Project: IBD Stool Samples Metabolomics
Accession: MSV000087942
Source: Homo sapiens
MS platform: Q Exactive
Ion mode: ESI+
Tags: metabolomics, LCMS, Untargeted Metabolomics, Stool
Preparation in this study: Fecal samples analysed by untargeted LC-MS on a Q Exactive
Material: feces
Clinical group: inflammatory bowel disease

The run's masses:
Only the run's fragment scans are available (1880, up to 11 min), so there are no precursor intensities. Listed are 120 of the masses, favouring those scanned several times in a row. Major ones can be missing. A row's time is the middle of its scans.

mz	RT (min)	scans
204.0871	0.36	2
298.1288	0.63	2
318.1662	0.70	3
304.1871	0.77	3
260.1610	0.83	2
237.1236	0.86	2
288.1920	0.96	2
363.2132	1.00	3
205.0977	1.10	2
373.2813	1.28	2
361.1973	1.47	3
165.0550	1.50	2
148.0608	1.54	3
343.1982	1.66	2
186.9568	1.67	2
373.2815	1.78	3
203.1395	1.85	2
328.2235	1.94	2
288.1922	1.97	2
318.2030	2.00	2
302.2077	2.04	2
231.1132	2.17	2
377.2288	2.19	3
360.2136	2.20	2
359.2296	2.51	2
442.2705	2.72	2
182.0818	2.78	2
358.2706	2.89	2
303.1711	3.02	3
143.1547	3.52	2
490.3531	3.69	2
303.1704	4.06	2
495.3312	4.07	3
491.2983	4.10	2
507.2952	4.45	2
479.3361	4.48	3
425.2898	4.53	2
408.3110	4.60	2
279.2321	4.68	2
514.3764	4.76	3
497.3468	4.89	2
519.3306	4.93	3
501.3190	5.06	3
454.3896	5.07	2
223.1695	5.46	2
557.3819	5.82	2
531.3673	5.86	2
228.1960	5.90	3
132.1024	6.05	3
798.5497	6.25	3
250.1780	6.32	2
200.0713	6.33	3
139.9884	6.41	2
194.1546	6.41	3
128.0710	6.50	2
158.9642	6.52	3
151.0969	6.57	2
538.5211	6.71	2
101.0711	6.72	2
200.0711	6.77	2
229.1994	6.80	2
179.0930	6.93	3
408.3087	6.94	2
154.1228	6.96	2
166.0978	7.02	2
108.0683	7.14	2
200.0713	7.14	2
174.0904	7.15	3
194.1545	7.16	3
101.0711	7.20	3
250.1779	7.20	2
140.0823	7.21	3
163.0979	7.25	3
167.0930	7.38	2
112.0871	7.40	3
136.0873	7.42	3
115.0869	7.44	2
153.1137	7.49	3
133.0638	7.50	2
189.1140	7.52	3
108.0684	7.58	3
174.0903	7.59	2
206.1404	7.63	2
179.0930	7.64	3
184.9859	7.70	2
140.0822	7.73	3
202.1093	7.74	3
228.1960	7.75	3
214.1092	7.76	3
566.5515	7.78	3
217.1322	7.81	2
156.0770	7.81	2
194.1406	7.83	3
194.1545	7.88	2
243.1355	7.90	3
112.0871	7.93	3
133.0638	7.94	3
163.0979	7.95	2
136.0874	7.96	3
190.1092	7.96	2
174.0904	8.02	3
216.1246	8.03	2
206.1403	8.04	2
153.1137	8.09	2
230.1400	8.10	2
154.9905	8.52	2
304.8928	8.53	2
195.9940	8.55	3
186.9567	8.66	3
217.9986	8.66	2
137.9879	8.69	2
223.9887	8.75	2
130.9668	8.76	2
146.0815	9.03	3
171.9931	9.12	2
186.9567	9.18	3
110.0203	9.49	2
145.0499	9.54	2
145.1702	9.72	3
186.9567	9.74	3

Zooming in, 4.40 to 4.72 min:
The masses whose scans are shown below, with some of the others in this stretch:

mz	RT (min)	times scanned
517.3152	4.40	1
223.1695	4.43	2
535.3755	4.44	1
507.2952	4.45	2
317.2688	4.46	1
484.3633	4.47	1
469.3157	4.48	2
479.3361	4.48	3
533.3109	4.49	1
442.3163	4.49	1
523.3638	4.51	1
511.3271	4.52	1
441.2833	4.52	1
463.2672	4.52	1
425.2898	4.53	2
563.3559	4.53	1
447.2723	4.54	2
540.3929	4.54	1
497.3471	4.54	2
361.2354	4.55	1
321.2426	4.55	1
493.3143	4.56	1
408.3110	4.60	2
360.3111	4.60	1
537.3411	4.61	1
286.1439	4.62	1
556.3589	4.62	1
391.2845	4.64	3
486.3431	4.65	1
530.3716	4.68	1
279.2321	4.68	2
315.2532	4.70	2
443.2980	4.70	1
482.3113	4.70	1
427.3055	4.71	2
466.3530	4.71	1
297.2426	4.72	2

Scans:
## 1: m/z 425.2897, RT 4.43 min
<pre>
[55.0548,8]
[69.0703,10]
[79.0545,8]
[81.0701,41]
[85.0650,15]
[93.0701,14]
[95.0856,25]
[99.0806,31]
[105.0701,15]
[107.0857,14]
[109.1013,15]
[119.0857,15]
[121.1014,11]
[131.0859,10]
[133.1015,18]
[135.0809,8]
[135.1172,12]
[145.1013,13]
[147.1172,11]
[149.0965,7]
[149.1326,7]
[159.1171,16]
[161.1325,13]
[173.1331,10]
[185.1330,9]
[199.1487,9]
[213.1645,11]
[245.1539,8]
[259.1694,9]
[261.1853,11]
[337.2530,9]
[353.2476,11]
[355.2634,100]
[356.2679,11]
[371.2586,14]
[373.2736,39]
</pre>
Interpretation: Peaks explained: 159.1171 C12H15+, 133.1015 C10H13+, 95.0856 C7H11+, 81.0701 C6H9+. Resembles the [M+H-H2O]+ spectrum of cholic acid (CC(CCC(=O)O)C1CCC2C3C(O)CC4CC(O)CCC4(C)C3CC(O)C12C, m/z 391.2843); the precursor differs by +H2O2. Ion formula C24H41O6+. Reads as two hydroxyls across a double bond. The scaffold is a hypothesis.

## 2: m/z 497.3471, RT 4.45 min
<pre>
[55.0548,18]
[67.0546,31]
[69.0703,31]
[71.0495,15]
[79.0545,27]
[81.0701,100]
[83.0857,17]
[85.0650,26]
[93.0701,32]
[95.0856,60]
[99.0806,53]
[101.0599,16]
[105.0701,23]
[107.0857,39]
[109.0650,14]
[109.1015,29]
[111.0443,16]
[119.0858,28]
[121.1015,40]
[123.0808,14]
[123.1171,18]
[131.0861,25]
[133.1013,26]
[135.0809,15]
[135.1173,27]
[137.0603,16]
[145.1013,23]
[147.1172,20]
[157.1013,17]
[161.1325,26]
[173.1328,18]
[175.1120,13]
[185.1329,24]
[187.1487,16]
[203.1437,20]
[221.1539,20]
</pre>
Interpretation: Tentative composition C28H49O7+. Another ion of the same compound would help confirm this.

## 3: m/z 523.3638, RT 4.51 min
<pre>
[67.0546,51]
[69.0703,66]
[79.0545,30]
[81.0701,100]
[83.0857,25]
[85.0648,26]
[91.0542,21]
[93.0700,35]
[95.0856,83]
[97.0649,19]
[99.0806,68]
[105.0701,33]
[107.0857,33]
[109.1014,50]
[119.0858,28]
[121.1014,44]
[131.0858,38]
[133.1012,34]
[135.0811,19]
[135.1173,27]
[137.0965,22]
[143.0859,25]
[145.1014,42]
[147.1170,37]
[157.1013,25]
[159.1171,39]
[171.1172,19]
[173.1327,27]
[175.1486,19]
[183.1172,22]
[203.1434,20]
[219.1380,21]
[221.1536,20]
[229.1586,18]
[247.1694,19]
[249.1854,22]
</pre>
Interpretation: Assigned ions: 95.0856 C7H11+, 81.0701 C6H9+. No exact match. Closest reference: Gymnemagenin, CC1(C)CC2C3=CCC4C5(C)CCC(O)C(C)(CO)C5CCC4(C)C3(C)CC(O)C2(CO)C(O)C1O ([M+H]+ 507.3680), shifted by +15.9949 (+O). So [M+H]+ of C30H50O7. The link is tentative.

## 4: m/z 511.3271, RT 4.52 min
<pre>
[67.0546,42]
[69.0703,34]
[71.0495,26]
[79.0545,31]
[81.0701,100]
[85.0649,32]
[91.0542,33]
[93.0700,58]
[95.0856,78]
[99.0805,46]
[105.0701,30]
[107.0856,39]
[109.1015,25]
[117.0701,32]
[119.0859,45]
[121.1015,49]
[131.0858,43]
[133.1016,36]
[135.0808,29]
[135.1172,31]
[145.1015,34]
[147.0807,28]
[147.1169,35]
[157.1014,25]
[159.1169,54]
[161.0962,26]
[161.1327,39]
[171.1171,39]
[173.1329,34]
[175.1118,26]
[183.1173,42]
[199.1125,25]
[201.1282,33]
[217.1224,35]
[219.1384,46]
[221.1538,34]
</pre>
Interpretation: Likely formula C28H46O8 ([M+H]+, ion C28H47O8+).

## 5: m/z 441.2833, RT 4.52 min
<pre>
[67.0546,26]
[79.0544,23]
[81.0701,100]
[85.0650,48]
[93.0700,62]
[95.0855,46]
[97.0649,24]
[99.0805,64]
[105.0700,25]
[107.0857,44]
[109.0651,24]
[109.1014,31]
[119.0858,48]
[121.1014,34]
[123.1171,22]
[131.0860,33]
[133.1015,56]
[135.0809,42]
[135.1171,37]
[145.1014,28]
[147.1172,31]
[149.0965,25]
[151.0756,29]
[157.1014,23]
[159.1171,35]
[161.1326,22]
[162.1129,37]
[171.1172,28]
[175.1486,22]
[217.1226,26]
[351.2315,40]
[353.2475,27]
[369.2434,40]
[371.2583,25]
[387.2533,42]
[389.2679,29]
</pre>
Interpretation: Assigned ions: 133.1015 C10H13+, 119.0858 C9H11+, 99.0805 C6H11O+, 93.0700 C7H9+, 85.0650 C5H9O+, 81.0701 C6H9+. Best formula C24H40O7 as [M+H]+; not identified further.

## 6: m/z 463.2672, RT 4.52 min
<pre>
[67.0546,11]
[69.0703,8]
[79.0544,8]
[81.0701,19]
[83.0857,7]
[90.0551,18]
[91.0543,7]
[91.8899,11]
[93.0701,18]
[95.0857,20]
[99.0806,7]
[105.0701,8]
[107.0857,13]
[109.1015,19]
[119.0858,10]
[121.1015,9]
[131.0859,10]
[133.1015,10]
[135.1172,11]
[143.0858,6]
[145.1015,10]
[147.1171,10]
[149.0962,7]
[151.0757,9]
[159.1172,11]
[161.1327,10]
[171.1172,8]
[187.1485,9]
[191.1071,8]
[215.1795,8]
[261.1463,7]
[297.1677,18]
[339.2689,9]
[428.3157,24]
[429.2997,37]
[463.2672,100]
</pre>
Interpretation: By mass alone: 109.1015 C8H13+, 95.0857 C7H11+, 93.0701 C7H9+, 90.0551 C3H8NO2+, 81.0701 C6H9+. Formula: undetermined. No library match.

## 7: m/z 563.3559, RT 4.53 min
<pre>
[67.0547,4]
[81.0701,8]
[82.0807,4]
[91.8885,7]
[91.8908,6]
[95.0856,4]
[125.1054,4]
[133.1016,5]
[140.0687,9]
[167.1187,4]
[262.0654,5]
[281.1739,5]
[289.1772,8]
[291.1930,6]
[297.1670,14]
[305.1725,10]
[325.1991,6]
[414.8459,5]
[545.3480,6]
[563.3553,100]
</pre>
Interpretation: Peaks explained: 305.1725 C16H26NaO4+, 297.1670 C14H26NaO5+, 289.1772 C16H26NaO3+. Tentative composition C30H52NaO8+.

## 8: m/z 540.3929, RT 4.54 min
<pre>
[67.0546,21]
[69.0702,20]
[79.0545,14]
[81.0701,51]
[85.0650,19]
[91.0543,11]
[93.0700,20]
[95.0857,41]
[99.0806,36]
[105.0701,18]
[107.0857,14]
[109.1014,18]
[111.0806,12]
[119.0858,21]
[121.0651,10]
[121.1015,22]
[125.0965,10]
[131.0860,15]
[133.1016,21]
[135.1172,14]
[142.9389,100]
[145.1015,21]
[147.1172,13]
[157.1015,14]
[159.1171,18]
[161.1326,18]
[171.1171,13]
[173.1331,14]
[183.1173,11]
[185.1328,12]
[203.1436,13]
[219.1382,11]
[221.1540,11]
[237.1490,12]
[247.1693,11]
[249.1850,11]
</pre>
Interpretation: By mass alone: 121.1015 C9H13+, 99.0806 C6H11O+, 95.0857 C7H11+, 81.0701 C6H9+, 67.0546 C5H7+. Formula: undetermined. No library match.

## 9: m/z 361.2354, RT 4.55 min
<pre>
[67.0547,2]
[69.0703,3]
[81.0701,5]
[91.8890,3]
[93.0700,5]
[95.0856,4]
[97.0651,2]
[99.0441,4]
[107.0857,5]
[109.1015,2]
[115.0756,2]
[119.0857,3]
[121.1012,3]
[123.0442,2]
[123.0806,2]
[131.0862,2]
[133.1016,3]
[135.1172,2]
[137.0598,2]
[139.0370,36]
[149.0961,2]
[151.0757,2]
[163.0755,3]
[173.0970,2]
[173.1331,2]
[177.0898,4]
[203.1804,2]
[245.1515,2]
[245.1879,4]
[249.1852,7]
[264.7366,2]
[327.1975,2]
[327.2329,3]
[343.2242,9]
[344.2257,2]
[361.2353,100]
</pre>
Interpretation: Assigned product ions: 343.2242 C20H32NaO3+, 249.1852 C16H25O2+, 139.0370 C5H8NaO3+. Likely formula C20H34O4 ([M+Na]+, ion C20H34NaO4+).

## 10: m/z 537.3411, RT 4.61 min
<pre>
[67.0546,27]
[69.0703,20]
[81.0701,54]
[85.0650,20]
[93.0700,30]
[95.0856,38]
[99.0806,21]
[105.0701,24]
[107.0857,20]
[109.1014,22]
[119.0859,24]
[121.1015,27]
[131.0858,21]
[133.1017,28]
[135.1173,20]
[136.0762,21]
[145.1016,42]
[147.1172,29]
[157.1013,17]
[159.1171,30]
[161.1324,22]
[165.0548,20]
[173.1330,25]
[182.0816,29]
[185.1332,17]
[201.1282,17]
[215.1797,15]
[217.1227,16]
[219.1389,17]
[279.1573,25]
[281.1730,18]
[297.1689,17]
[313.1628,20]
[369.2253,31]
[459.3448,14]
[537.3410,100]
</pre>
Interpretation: By mass alone: 159.1171 C12H15+, 145.1016 C11H13+, 95.0856 C7H11+, 93.0700 C7H9+, 81.0701 C6H9+. Formula: undetermined. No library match. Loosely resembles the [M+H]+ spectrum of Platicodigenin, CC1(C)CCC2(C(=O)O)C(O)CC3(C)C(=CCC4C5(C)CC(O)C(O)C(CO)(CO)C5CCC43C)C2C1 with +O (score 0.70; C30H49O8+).

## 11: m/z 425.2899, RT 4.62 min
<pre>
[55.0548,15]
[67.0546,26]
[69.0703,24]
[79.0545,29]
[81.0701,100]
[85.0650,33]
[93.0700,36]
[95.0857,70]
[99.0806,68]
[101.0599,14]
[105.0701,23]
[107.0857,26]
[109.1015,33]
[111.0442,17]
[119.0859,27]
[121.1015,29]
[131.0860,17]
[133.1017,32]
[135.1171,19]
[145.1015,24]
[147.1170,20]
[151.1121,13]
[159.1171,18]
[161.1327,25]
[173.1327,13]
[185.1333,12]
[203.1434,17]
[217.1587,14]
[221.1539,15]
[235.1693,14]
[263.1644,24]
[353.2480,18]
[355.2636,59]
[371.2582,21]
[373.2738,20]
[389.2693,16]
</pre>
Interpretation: Assigned ions: 95.0857 C7H11+, 81.0701 C6H9+. Likely formula C24H40O6 ([M+H]+, ion C24H41O6+).
Structure candidates for C24H40O6 [M+H]+, most likely first: muqubilone, CC(=O)CCCC(C)(C)C(=O)CCC(C)=CCCC1(C)CCC(C(C)C(=O)O)OO1, p=0.23; CCC1C(CCCCCCC2(C)CC(C)(CC(=O)O)OO2)C2C(O)C(O)C=C(C)C12, p=0.04; none of these, p=0.73

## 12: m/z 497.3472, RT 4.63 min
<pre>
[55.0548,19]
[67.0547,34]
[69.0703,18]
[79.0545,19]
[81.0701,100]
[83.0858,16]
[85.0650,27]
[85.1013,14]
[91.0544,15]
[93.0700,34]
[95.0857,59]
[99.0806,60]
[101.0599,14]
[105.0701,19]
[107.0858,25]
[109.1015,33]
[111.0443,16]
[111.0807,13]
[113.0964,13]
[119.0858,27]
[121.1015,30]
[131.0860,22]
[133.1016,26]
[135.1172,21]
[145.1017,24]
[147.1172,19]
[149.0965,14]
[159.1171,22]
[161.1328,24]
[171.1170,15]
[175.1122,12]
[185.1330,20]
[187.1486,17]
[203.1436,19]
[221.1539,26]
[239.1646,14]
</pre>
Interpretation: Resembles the [M+H]+ spectrum of Panuosterone (CC(C)C(C)(O)CC(O)C(C)(O)C1CCC2(O)C3=CC(=O)C4CC(O)C(O)CC4(C)C3CCC12C, m/z 495.3316); the precursor differs by +H2. Ion C28H49O7+, neutral C28H48O7. The formula is firmer than the structure.

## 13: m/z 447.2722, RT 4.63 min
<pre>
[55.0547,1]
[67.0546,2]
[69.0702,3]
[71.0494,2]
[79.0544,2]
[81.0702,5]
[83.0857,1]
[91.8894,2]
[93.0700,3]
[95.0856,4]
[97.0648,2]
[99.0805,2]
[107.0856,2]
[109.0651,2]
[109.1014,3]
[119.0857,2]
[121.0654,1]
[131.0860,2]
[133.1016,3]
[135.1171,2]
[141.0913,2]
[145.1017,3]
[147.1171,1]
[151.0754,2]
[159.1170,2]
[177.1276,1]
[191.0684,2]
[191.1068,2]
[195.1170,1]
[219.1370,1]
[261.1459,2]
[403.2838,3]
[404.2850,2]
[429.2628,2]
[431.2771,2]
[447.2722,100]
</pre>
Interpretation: Appears at about the same time as scan 11, and together they fit one molecule, C24H40O6, as [M+H]+ there and [M+Na]+ here. The ion is then C24H40NaO6+.
Structure candidates for C24H40O6 [M+Na]+, most likely first: AKML B, CC1CCCC=CCCCCCCCCC(O)C(O)C2OC2C(O)CC=CC(=O)O1, p=0.06; CCC1C(CCCCCCC2(C)CC(C)(CC(=O)O)OO2)C2C(O)C(O)C=C(C)C12, p=0.04; none of these, p=0.90

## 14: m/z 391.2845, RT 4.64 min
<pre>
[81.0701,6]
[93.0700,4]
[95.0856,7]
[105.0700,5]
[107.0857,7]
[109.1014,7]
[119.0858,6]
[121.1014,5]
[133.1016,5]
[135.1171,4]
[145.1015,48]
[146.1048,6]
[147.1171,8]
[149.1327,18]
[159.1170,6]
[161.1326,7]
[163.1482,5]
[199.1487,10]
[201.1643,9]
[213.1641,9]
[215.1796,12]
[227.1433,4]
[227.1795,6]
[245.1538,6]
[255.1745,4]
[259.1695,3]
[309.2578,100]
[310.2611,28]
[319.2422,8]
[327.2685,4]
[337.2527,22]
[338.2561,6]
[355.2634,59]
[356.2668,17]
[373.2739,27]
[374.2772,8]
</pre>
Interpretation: Losses: H2O (water) to 373.2739, H4O2 (two waters) to 355.2634. Neutral formula C24H38O4 ([M+H]+); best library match 12-Ketolithocholic acid, SMILES CC(CCC(=O)O)C1CCC2C3CCC4CC(O)CCC4(C)C3CC(=O)C12C.

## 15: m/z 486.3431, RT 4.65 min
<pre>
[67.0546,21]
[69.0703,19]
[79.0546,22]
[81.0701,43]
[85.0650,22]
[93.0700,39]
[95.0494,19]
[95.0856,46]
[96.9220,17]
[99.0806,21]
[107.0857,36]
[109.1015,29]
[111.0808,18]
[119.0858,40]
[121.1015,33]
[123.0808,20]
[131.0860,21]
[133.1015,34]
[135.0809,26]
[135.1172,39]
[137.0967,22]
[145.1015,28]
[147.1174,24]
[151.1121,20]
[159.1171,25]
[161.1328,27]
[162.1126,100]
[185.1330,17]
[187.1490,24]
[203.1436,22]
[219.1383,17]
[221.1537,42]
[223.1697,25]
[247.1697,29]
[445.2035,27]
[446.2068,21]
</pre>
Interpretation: Peaks explained: 221.1537 C14H21O2+, 162.1126 C7H16NO3+, 119.0858 C9H11+, 95.0856 C7H11+, 93.0700 C7H9+, 81.0701 C6H9+. Tentative composition C26H48NO7+.

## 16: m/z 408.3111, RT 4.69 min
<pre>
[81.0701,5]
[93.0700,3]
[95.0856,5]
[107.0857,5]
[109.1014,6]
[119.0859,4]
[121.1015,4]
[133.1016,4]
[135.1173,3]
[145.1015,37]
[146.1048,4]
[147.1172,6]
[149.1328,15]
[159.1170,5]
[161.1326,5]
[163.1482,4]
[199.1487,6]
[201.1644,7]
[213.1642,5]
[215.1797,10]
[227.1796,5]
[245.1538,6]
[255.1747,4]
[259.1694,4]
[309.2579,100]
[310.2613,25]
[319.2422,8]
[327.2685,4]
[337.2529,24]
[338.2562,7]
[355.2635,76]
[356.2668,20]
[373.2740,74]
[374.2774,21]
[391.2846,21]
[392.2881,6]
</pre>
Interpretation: Fragments: 355.2635 C24H35O2+, 309.2579 C23H33+. [M+NH4]+ of C24H38O4. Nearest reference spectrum 12-Ketolithocholic acid, CC(CCC(=O)O)C1CCC2C3CCC4CC(O)CCC4(C)C3CC(=O)C12C; the fit is partial, so an isomer is as likely. Compound class: Lipids and lipid-like molecules > Steroids and steroid derivatives.

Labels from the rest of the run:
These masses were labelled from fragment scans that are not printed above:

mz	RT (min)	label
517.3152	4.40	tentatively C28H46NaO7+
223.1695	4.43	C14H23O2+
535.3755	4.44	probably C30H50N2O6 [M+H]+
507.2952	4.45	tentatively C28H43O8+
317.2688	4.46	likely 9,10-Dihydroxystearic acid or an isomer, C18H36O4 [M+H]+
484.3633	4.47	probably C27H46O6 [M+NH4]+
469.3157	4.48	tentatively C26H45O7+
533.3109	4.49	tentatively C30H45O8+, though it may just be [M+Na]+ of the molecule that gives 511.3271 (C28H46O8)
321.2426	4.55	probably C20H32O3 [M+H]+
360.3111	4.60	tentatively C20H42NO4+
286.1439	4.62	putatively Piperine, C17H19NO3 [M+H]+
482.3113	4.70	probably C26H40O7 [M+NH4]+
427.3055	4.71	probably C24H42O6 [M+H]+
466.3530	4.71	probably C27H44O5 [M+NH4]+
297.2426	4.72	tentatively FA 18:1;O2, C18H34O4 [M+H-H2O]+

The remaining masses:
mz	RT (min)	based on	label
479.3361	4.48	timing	probably [M+H-H2O]+ of the molecule that gives 497.3471 (C28H48O7)
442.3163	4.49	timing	probably [M+NH4]+ of the molecule that gives 425.2898 (C24H40O6)
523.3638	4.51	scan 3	probably C30H50O7 [M+H]+
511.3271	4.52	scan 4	probably C28H46O8 [M+H]+
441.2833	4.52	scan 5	probably C24H40O7 [M+H]+
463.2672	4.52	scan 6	unknown
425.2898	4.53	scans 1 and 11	probably C24H40O6 [M+H]+
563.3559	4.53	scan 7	tentatively C30H52NaO8+
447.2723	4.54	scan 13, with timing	probably [M+Na]+ of the molecule that gives 425.2898 (C24H40O6)
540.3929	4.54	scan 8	unknown
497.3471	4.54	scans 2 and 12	probably C28H48O7 [M+H]+
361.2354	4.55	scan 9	probably C20H34O4 [M+Na]+
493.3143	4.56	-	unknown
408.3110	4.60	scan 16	tentatively 12-Ketolithocholic acid or an isomer, C24H38O4 [M+NH4]+
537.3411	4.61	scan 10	unknown
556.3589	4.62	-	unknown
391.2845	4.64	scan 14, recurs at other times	putatively 12-Ketolithocholic acid, C24H38O4 [M+H]+ (perhaps background, or a peak's tail)
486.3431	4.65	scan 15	tentatively C26H48NO7+
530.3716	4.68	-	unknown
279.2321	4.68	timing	probably [M+H-2H2O]+ of the molecule that gives 297.2426 (tentatively FA 18:1;O2)
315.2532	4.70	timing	probably [M+H]+ of the molecule that gives 297.2426 (tentatively FA 18:1;O2)
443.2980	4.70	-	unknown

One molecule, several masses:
- At 4.53 min, 3 masses probably come from one molecule, C24H40O6: 425.2898 [M+H]+, 447.2723 [M+Na]+ and 442.3163 [M+NH4]+.
- At 4.54 min, 2 masses probably come from one molecule, C28H48O7: 497.3471 [M+H]+ and 479.3361 [M+H-H2O]+.
- At 4.72 min, 3 masses probably come from one molecule, tentatively FA 18:1;O2 (C18H34O4): 297.2426 [M+H-H2O]+, 315.2532 [M+H]+ and 279.2321 [M+H-2H2O]+.